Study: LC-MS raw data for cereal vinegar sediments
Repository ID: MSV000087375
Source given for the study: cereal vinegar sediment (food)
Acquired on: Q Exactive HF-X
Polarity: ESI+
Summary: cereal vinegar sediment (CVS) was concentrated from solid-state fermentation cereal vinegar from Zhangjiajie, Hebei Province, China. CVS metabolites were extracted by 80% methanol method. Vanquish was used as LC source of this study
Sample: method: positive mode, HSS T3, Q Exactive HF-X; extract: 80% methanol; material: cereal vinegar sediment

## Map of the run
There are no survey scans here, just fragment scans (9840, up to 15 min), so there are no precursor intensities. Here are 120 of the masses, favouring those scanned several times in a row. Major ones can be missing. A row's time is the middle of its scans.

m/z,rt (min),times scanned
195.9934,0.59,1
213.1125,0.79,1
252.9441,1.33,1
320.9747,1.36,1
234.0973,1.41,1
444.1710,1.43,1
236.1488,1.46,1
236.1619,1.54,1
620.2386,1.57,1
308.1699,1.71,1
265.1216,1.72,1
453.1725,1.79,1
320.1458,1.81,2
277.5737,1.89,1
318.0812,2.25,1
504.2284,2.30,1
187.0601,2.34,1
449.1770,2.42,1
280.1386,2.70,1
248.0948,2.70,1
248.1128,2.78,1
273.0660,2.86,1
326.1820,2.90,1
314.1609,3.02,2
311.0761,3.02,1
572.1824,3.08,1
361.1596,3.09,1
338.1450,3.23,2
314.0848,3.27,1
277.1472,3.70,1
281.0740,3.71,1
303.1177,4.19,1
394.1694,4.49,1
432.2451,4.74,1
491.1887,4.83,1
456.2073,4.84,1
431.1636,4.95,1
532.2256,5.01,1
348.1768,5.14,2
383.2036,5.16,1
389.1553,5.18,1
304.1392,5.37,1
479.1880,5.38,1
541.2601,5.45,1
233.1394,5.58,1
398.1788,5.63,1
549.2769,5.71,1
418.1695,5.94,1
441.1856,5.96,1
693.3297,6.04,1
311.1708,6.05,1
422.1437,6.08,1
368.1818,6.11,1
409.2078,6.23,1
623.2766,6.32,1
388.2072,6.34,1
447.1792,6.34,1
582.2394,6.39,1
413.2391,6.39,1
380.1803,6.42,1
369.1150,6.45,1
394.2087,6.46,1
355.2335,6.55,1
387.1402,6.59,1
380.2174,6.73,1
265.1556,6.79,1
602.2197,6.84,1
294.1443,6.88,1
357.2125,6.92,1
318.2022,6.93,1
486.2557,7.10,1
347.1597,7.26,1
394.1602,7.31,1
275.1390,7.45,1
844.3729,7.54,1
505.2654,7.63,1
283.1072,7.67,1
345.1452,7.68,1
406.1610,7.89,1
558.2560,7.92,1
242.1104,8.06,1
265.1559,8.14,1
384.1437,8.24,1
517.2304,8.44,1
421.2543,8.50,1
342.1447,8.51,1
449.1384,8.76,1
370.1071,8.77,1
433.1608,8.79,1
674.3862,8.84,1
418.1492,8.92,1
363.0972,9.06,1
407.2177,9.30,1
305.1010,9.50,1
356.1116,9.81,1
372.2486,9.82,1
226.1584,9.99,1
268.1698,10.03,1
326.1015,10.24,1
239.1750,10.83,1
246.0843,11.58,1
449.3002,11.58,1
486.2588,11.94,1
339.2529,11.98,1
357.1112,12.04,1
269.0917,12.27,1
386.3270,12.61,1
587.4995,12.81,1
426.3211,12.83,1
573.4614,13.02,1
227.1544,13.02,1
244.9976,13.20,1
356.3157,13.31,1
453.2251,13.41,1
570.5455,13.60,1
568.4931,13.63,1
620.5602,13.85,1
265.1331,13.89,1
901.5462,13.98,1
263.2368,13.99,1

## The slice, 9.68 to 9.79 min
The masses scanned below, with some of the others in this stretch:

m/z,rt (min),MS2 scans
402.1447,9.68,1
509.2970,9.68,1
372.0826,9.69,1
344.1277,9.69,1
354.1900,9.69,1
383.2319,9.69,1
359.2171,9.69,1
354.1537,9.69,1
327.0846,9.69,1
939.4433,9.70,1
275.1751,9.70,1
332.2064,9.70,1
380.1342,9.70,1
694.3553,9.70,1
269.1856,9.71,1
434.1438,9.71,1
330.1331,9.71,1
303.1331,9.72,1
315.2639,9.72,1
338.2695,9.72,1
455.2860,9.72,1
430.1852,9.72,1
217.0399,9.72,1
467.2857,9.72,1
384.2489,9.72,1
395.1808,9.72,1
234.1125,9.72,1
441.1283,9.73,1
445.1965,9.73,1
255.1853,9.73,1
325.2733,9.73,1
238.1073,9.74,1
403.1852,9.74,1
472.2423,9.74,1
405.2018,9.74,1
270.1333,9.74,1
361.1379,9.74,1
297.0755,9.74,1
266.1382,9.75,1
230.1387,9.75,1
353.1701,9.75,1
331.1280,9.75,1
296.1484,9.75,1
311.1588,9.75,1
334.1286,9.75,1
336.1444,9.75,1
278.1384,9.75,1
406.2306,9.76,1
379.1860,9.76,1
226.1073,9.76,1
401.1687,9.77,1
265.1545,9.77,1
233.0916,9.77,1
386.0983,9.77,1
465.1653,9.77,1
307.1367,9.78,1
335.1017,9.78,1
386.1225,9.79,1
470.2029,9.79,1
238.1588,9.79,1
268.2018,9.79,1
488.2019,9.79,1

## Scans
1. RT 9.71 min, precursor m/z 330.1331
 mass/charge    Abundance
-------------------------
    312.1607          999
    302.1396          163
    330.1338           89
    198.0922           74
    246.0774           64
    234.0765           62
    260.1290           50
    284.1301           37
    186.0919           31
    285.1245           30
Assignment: Ion formula C18H20NO5+; adduct and structure open. This scan alone may not settle the call. Much of the strong signal is not assigned to this ion.

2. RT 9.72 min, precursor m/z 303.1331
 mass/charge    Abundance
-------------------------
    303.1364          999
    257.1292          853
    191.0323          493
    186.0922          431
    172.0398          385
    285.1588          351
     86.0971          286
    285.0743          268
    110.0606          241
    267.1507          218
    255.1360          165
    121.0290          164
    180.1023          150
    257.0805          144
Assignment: Ion formula probably C16H19N2O4+. This scan alone may not settle the call. Estimated probability 0.67.
Peak assignments: 86.0971 C5H12N+; 110.0606 C6H8NO+ (C10H11NO3 lost); 121.0290 C7H5O2+ (C9H14N2O2 lost); 172.0398 C10H6NO2+ (C6H13NO2 lost); 180.1023 C10H14NO2+ (C6H5NO2 lost); 186.0922 C12H12NO+ (C4H7NO3 lost); 257.1292 C15H17N2O2+ (CH2O2 lost); 303.1364 precursor

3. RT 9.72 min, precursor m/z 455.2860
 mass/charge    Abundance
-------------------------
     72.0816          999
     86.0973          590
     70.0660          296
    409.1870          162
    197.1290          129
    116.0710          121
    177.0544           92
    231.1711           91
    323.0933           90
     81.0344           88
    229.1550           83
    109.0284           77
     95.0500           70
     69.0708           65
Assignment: By mass alone: 116.0710 C5H10NO2+, 109.0284 C6H5O2+, 95.0500 C6H7O+, 86.0973 C5H12N+, 81.0344 C5H5O+, 72.0816 C4H10N+, 70.0660 C4H8N+. Commonly read as 86.0973 (leucine or isoleucine immonium), 70.0660 (proline immonium), though other structures fit. Candidate ion formulas, none certain: C22H39N4O6+, score 0.31.

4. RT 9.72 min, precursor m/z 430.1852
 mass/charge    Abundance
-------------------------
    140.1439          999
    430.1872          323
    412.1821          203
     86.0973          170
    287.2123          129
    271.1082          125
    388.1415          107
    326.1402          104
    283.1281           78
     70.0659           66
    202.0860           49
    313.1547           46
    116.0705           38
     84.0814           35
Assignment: By mass alone: 140.1439 C9H18N+, 86.0973 C5H12N+, 70.0659 C4H8N+. Commonly read as 86.0973 (leucine or isoleucine immonium), though other structures fit.

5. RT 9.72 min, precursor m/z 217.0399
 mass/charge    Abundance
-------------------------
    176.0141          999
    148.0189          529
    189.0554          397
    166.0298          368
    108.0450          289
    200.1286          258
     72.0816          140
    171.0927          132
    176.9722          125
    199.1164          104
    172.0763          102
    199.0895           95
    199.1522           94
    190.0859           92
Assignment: By mass alone: 108.0450 C6H6NO+.

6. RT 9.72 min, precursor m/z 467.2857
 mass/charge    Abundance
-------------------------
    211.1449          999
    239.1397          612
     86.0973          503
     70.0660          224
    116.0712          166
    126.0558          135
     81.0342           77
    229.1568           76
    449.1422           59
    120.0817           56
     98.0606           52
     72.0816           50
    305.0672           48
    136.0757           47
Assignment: Ion formula probably C23H39N4O6+. Estimated probability 0.63.
Peak assignments: 70.0660 C4H8N+; 72.0816 C4H10N+; 81.0342 C5H5O+; 86.0973 C5H12N+; 98.0606 C5H8NO+; 116.0712 C5H10NO2+; 120.0817 C8H10N+; 126.0558 C6H8NO2+; 136.0757 C8H10NO+; 211.1449 C11H19N2O2+; 239.1397 C12H19N2O3+

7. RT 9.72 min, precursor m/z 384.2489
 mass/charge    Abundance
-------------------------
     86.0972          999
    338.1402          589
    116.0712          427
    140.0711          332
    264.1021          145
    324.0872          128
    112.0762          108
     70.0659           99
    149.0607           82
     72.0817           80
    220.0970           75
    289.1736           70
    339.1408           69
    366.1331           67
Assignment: By mass alone: 140.0711 C7H10NO2+, 116.0712 C5H10NO2+, 112.0762 C6H10NO+, 86.0972 C5H12N+, 72.0817 C4H10N+, 70.0659 C4H8N+. Commonly read as 86.0972 (leucine or isoleucine immonium), though other structures fit.

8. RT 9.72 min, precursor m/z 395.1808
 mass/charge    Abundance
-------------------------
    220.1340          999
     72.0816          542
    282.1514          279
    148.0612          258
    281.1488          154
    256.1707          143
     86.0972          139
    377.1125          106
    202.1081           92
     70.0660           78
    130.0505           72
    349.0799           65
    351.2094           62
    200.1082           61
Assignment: Ion formula probably C19H27N2O7+. This ion alone may not settle the call. Estimated probability 0.53.
Peak assignments: 70.0660 C4H8N+; 72.0816 C4H10N+; 86.0972 C5H12N+; 130.0505 C5H8NO3+; 148.0612 C5H10NO4+; 200.1082 C13H14NO+ (C6H13NO6 lost); 202.1081 C9H16NO4+ (C10H11NO3 lost); 220.1340 C13H18NO2+ (C6H9NO5 lost); 256.1707 C17H22NO+ (C2H5NO6 lost)

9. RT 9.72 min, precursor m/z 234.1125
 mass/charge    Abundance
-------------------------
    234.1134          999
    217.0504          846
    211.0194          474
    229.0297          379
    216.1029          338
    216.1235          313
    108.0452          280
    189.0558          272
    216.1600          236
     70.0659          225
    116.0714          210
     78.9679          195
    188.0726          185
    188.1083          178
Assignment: Ion formula C13H16NO3+; adduct and structure open. This scan alone may not settle the call. Estimated probability 0.96.
Peak assignments: 70.0659 C4H8N+ (C9H8O3 lost); 108.0452 C6H6NO+ (C7H10O2 lost); 116.0714 C5H10NO2+ (C8H6O lost); 188.1083 C12H14NO+ (CH2O2 lost); 189.0558 C11H9O3+ (C2H7N lost); 216.1029 C13H14NO2+ (H2O lost); 234.1134 precursor

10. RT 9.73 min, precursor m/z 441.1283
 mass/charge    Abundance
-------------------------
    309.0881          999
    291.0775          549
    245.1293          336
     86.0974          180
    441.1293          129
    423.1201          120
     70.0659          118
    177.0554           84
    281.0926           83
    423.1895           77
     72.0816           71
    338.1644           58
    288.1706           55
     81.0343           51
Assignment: Likely formula C22H20N2O8 ([M+H]+, ion C22H21N2O8+). Estimated probability 0.73.
Peak assignments: 70.0659 C4H8N+; 72.0816 C4H10N+; 81.0343 C5H5O+; 86.0974 C5H12N+; 177.0554 C10H9O3+; 245.1293 C14H17N2O2+ (C8H4O6 lost); 281.0926 C16H13N2O3+ (C6H8O5 lost); 291.0775 C17H11N2O3+ (C5H10O5 lost); 309.0881 C17H13N2O4+ (C5H8O4 lost); 423.1201 C22H19N2O7+ (H2O lost); 441.1293 precursor

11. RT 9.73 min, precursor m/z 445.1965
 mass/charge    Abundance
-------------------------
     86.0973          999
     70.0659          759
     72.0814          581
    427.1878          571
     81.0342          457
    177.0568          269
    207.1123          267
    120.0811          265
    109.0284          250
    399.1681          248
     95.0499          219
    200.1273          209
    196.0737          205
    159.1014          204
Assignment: Ion formula probably C23H29N2O7+. Estimated probability 0.57.
Structure candidates for C23H28N2O7 [M+H]+, most likely first: 13% COc1ccc2c3c1OC(OC)C(=O)N3C1(O)C3OC(C)C4C(=O)C21CCN(C)CCC43; 87% something else
Peak assignments: 70.0659 C4H8N+; 72.0814 C4H10N+; 81.0342 C5H5O+; 86.0973 C5H12N+; 95.0499 C6H7O+; 109.0284 C6H5O2+; 120.0811 C8H10N+; 159.1014 C8H15O3+; 196.0737 C10H12O4+•; 399.1681 C22H25NO6+•; 427.1878 C23H27N2O6+ (H2O lost)

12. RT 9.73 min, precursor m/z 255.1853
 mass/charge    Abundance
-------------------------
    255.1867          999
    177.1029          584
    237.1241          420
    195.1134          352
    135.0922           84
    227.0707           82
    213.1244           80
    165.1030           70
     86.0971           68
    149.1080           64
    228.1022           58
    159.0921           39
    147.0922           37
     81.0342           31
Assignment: By mass alone: 159.0921 C10H11N2+, 149.1080 C9H13N2+, 147.0922 C9H11N2+, 135.0922 C8H11N2+, 86.0971 C5H12N+.

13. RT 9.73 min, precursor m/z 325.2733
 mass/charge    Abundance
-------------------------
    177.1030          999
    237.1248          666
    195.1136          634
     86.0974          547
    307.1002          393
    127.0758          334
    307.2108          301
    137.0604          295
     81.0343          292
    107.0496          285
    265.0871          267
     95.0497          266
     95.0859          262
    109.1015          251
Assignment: By mass alone: 127.0758 C7H11O2+, 109.1015 C8H13+, 107.0496 C7H7O+, 95.0859 C7H11+, 95.0497 C6H7O+, 81.0343 C5H5O+.

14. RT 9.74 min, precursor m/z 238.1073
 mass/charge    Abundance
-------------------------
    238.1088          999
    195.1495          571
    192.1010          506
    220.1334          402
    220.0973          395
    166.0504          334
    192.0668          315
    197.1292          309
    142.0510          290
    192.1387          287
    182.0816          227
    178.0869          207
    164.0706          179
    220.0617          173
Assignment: Ion formula probably C12H16NO4+. Estimated probability 0.77.
Peak assignments: 142.0510 C6H8NO3+ (C6H8O lost); 164.0706 C9H10NO2+ (C3H6O2 lost); 166.0504 C8H8NO3+ (C4H8O lost); 178.0869 C10H12NO2+ (C2H4O2 lost); 182.0816 C9H12NO3+ (C3H4O lost); 192.0668 C10H10NO3+ (C2H6O lost); 220.0973 C12H14NO3+ (H2O lost); 238.1088 precursor

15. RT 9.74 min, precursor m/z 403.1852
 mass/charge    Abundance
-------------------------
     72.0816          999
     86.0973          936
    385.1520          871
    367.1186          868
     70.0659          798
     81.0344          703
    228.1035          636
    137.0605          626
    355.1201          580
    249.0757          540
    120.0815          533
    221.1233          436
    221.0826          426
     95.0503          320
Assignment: By mass alone: 137.0605 C8H9O2+, 120.0815 C8H10N+, 86.0973 C5H12N+, 81.0344 C5H5O+, 72.0816 C4H10N+, 70.0659 C4H8N+. Commonly read as 120.0815 (phenylalanine immonium), 86.0973 (leucine or isoleucine immonium), 70.0659 (proline immonium), though other structures fit.

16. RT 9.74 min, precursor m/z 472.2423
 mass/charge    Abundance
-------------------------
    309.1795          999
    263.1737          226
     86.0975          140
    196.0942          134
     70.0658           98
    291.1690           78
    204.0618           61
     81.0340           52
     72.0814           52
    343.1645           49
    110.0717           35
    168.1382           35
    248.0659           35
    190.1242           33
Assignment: By mass alone: 81.0340 C5H5O+, 72.0814 C4H10N+, 70.0658 C4H8N+.

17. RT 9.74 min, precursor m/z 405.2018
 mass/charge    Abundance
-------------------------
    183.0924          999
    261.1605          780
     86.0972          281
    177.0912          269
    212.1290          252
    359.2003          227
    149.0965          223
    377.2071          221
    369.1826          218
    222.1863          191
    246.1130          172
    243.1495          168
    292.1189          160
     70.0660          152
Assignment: Mass differences fit 2 H2O to 369.1826, C6H10O5 to 243.1495. Candidate ion formulas, none certain: C21H29N2O6+, score 0.88. The first would be C21H28N2O6 as [M+H]+. Under C21H29N2O6+: assigned product ions: 369.1826 C21H25N2O4+, 292.1189 C15H18NO5+, 261.1605 C15H21N2O2+, 246.1130 C14H16NO3+, 243.1495 C15H19N2O+, 222.1863 C14H24NO+, 212.1290 C11H18NO3+, 183.0924 C12H11N2+, 177.0912 C11H13O2+, 149.0965 C10H13O+, 86.0972 C5H12N+, 70.0660 C4H8N+.

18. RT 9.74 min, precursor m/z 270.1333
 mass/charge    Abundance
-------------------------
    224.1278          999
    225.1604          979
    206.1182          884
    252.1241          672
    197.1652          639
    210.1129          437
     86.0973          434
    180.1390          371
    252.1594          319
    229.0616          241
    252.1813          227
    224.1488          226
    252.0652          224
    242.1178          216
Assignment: Likely formula C13H19NO5 ([M+H]+, ion C13H20NO5+).

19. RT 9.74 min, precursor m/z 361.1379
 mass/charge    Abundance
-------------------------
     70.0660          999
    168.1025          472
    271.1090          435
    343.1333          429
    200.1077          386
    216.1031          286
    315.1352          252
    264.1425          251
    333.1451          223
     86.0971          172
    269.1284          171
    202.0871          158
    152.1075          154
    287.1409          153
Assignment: Ion formula probably C18H21N2O6+. Estimated probability 0.68.
Peak assignments: 70.0660 C4H8N+; 86.0971 C5H12N+; 152.1075 C9H14NO+; 168.1025 C9H14NO2+ (C9H7NO4 lost); 200.1077 C13H14NO+ (C5H7NO5 lost); 202.0871 C12H12NO2+ (C6H9NO4 lost); 216.1031 C13H14NO2+ (C5H7NO4 lost); 271.1090 C15H15N2O3+ (C3H6O3 lost); 287.1409 C16H19N2O3+ (C2H2O3 lost); 315.1352 C17H19N2O4+ (CH2O2 lost); 333.1451 C17H21N2O5+ (CO lost)

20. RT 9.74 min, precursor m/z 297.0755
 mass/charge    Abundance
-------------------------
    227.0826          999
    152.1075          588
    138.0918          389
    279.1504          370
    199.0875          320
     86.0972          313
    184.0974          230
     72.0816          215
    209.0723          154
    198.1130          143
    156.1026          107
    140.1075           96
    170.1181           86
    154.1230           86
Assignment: By mass alone: 156.1026 C8H14NO2+, 152.1075 C9H14NO+, 140.1075 C8H14NO+, 138.0918 C8H12NO+, 86.0972 C5H12N+, 72.0816 C4H10N+. Commonly read as 86.0972 (leucine or isoleucine immonium), though other structures fit.

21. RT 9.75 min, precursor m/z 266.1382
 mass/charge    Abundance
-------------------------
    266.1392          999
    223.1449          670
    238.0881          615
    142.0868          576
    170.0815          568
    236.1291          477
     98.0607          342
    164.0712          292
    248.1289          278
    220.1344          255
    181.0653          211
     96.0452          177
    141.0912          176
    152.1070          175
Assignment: Ion formula C14H20NO4+; adduct and structure open. Estimated probability 1.00.
Peak assignments: 96.0452 C5H6NO+ (C9H14O3 lost); 98.0607 C5H8NO+ (C9H12O3 lost); 141.0912 C8H13O2+ (C6H7NO2 lost); 142.0868 C7H12NO2+ (C7H8O2 lost); 152.1070 C9H14NO+ (C5H6O3 lost); 164.0712 C9H10NO2+ (C5H10O2 lost); 170.0815 C8H12NO3+ (C6H8O lost); 181.0653 C13H9O+; 220.1344 C13H18NO2+ (CH2O2 lost); 236.1291 C13H18NO3+ (CH2O lost); 248.1289 C14H18NO3+ (H2O lost); 266.1392 precursor

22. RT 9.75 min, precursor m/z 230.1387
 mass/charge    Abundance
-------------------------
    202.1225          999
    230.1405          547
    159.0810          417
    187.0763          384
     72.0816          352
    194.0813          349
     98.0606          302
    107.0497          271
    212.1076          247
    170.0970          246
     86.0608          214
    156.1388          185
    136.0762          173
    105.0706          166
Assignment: Likely formula C11H19NO4 ([M+H]+, ion C11H20NO4+).

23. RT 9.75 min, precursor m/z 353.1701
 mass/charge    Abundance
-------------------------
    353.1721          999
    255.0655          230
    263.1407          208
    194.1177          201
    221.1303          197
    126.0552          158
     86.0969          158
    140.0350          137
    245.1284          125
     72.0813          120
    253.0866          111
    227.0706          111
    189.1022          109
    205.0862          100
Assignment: Ion formula probably C17H25N2O6+. Estimated probability 0.56.
Peak assignments: 72.0813 C4H10N+; 86.0969 C5H12N+; 126.0552 C6H8NO2+; 140.0350 C6H6NO3+; 189.1022 C11H13N2O+ (C6H12O5 lost); 194.1177 C11H16NO2+ (C6H9NO4 lost); 205.0862 C12H13O3+ (C5H12N2O3 lost); 221.1303 C12H17N2O2+ (C5H8O4 lost); 227.0706 C14H11O3+; 253.0866 C16H13O3+; 263.1407 C14H19N2O3+ (C3H6O3 lost); 353.1721 precursor

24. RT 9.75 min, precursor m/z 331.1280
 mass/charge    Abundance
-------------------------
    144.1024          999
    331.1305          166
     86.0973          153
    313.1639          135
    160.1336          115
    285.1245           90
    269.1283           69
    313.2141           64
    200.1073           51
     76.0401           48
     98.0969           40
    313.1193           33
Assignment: Candidate ion formulas, none certain: C17H19N2O5+, score 0.69. The first would be C17H18N2O5 as [M+H]+. Under C17H19N2O5+: peaks explained: 285.1245 C16H17N2O3+, 200.1073 C13H14NO+, 144.1024 C7H14NO2+, 86.0973 C5H12N+, 76.0401 C2H6NO2+.

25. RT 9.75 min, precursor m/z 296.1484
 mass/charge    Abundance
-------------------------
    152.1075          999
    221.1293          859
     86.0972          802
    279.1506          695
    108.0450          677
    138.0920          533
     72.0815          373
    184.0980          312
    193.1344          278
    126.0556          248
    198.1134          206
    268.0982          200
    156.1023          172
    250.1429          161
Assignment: Ion formula probably C15H22NO5+. This scan alone may not settle the call. Estimated probability 0.84.
Peak assignments: 72.0815 C4H10N+; 86.0972 C5H12N+; 108.0450 C6H6NO+ (C9H16O4 lost); 126.0556 C6H8NO2+ (C9H14O3 lost); 138.0920 C8H12NO+ (C7H10O4 lost); 152.1075 C9H14NO+ (C6H8O4 lost); 156.1023 C8H14NO2+ (C7H8O3 lost); 184.0980 C9H14NO3+ (C6H8O2 lost); 198.1134 C10H16NO3+ (C5H6O2 lost)

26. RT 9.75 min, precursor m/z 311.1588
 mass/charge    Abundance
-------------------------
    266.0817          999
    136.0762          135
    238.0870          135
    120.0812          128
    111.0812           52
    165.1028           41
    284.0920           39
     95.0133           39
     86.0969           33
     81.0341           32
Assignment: Ion formula probably C15H23N2O5+. This ion alone may not settle the call. Much of the strong signal is not assigned to this ion.

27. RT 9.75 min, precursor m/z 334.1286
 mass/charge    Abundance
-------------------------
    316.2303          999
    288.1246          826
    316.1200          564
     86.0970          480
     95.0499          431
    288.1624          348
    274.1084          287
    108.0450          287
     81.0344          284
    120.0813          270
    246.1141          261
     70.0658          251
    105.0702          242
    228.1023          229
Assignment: Ion formula probably C17H20NO6+. Estimated probability 0.80.
Peak assignments: 70.0658 C4H8N+; 81.0344 C5H5O+; 86.0970 C5H12N+; 95.0499 C6H7O+; 105.0702 C8H9+; 108.0450 C6H6NO+; 120.0813 C8H10N+; 228.1023 C14H14NO2+ (C3H6O4 lost); 246.1141 C14H16NO3+ (C3H4O3 lost); 274.1084 C15H16NO4+ (C2H4O2 lost); 288.1246 C16H18NO4+ (CH2O2 lost); 316.1200 C17H18NO5+ (H2O lost)

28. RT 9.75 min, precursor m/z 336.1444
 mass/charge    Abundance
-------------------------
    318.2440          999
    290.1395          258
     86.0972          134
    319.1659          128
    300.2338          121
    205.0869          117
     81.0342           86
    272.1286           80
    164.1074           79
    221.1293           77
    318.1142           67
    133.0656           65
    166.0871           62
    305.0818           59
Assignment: Likely formula C17H21NO6 ([M+H]+, ion C17H22NO6+). Much of the strong signal is not assigned to this ion.

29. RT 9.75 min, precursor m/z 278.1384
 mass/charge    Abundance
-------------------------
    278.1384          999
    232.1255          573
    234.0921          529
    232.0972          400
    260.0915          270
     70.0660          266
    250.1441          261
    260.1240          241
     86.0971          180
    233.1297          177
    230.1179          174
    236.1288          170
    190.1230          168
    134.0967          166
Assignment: Likely formula C15H19NO4 ([M+H]+, ion C15H20NO4+). Estimated probability 0.79.
Peak assignments: 70.0660 C4H8N+; 86.0971 C5H12N+ (C10H8O4 lost); 134.0967 C9H12N+ (C6H8O4 lost); 190.1230 C12H16NO+ (C3H4O3 lost); 230.1179 C14H16NO2+ (CH4O2 lost); 232.0972 C13H14NO3+ (C2H6O lost); 236.1288 C13H18NO3+ (C2H2O lost); 250.1441 C14H20NO3+ (CO lost); 278.1384 precursor

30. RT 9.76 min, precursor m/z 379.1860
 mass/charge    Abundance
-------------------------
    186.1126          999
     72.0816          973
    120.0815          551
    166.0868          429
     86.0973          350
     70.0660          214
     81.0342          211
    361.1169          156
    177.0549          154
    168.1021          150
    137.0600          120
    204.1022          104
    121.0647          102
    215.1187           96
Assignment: Likely formula C19H26N2O6 ([M+H]+, ion C19H27N2O6+). Estimated probability 0.85. Likely class: Carboxylic acids and derivatives.
Peak assignments: 70.0660 C4H8N+; 72.0816 C4H10N+; 81.0342 C5H5O+; 86.0973 C5H12N+; 120.0815 C8H10N+; 121.0647 C8H9O+; 137.0600 C8H9O2+; 166.0868 C9H12NO2+; 168.1021 C9H14NO2+; 177.0549 C10H9O3+; 186.1126 C9H16NO3+ (C10H11NO3 lost); 204.1022 C12H14NO2+ (C7H13NO4 lost); 215.1187 C13H15N2O+ (C6H12O5 lost)

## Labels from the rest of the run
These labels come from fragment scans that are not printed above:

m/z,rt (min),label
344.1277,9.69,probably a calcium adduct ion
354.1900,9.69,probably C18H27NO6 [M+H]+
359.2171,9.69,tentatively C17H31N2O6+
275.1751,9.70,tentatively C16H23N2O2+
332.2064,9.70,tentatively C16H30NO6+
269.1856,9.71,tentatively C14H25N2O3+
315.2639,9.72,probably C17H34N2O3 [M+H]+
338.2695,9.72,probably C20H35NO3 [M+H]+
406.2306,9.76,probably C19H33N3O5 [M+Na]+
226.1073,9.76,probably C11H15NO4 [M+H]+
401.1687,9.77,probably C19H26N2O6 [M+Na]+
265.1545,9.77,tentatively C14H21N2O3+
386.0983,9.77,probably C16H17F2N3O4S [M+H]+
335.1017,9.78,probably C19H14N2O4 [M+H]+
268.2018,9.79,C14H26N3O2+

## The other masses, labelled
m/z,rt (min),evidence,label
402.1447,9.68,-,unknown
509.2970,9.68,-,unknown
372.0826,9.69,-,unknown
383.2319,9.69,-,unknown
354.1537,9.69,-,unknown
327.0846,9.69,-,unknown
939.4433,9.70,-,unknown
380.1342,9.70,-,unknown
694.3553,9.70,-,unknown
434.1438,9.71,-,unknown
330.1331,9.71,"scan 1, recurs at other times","probably C18H20NO5+ (the spectrum may be mixed) (perhaps background, or a peak's tail)"
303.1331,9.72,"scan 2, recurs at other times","tentatively C16H19N2O4+ (perhaps background, or a peak's tail)"
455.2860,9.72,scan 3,unknown
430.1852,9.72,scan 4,unknown
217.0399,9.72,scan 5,unknown
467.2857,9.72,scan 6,tentatively C23H39N4O6+
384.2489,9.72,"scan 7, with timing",probably [M+H]+ of the molecule that gives 406.2306 (C19H33N3O5)
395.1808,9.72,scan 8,tentatively C19H27N2O7+
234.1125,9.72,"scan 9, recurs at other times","probably C13H16NO3+ (perhaps background, or a peak's tail)"
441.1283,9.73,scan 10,probably C22H20N2O8 [M+H]+
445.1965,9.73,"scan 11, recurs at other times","tentatively C23H29N2O7+ (perhaps background, or a peak's tail)"
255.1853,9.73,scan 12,unknown
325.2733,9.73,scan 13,unknown
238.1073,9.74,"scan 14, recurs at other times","tentatively C12H16NO4+ (perhaps background, or a peak's tail)"
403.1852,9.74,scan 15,unknown
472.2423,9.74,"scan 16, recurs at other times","unknown (perhaps background, or a peak's tail)"
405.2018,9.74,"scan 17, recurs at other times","unknown (perhaps background, or a peak's tail)"
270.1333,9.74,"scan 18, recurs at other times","probably C13H19NO5 [M+H]+ (perhaps background, or a peak's tail)"
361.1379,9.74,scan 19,tentatively C18H21N2O6+
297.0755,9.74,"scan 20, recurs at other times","unknown (perhaps background, or a peak's tail)"
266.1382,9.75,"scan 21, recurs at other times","C14H20NO4+ (perhaps background, or a peak's tail)"
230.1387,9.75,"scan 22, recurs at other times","probably C11H19NO4 [M+H]+ (perhaps background, or a peak's tail)"
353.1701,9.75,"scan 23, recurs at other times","tentatively C17H25N2O6+ (perhaps background, or a peak's tail)"
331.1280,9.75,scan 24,unknown
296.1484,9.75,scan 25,tentatively C15H22NO5+
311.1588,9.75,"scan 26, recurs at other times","tentatively C15H23N2O5+ (the spectrum may be mixed) (perhaps background, or a peak's tail)"
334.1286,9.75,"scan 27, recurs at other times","tentatively C17H20NO6+ (perhaps background, or a peak's tail)"
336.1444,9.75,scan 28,probably C17H21NO6 [M+H]+ (the spectrum may be mixed)
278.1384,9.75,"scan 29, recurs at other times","probably C15H19NO4 [M+H]+ (perhaps background, or a peak's tail)"
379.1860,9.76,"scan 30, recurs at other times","probably C19H26N2O6 [M+H]+ (perhaps background, or a peak's tail)"
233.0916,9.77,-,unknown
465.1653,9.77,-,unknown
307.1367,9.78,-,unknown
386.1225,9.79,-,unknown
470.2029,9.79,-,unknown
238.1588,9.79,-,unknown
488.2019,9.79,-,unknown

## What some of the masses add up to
- At 9.76 min, 2 masses probably come from one molecule, C19H33N3O5: 406.2306 [M+Na]+ and 384.2489 [M+H]+.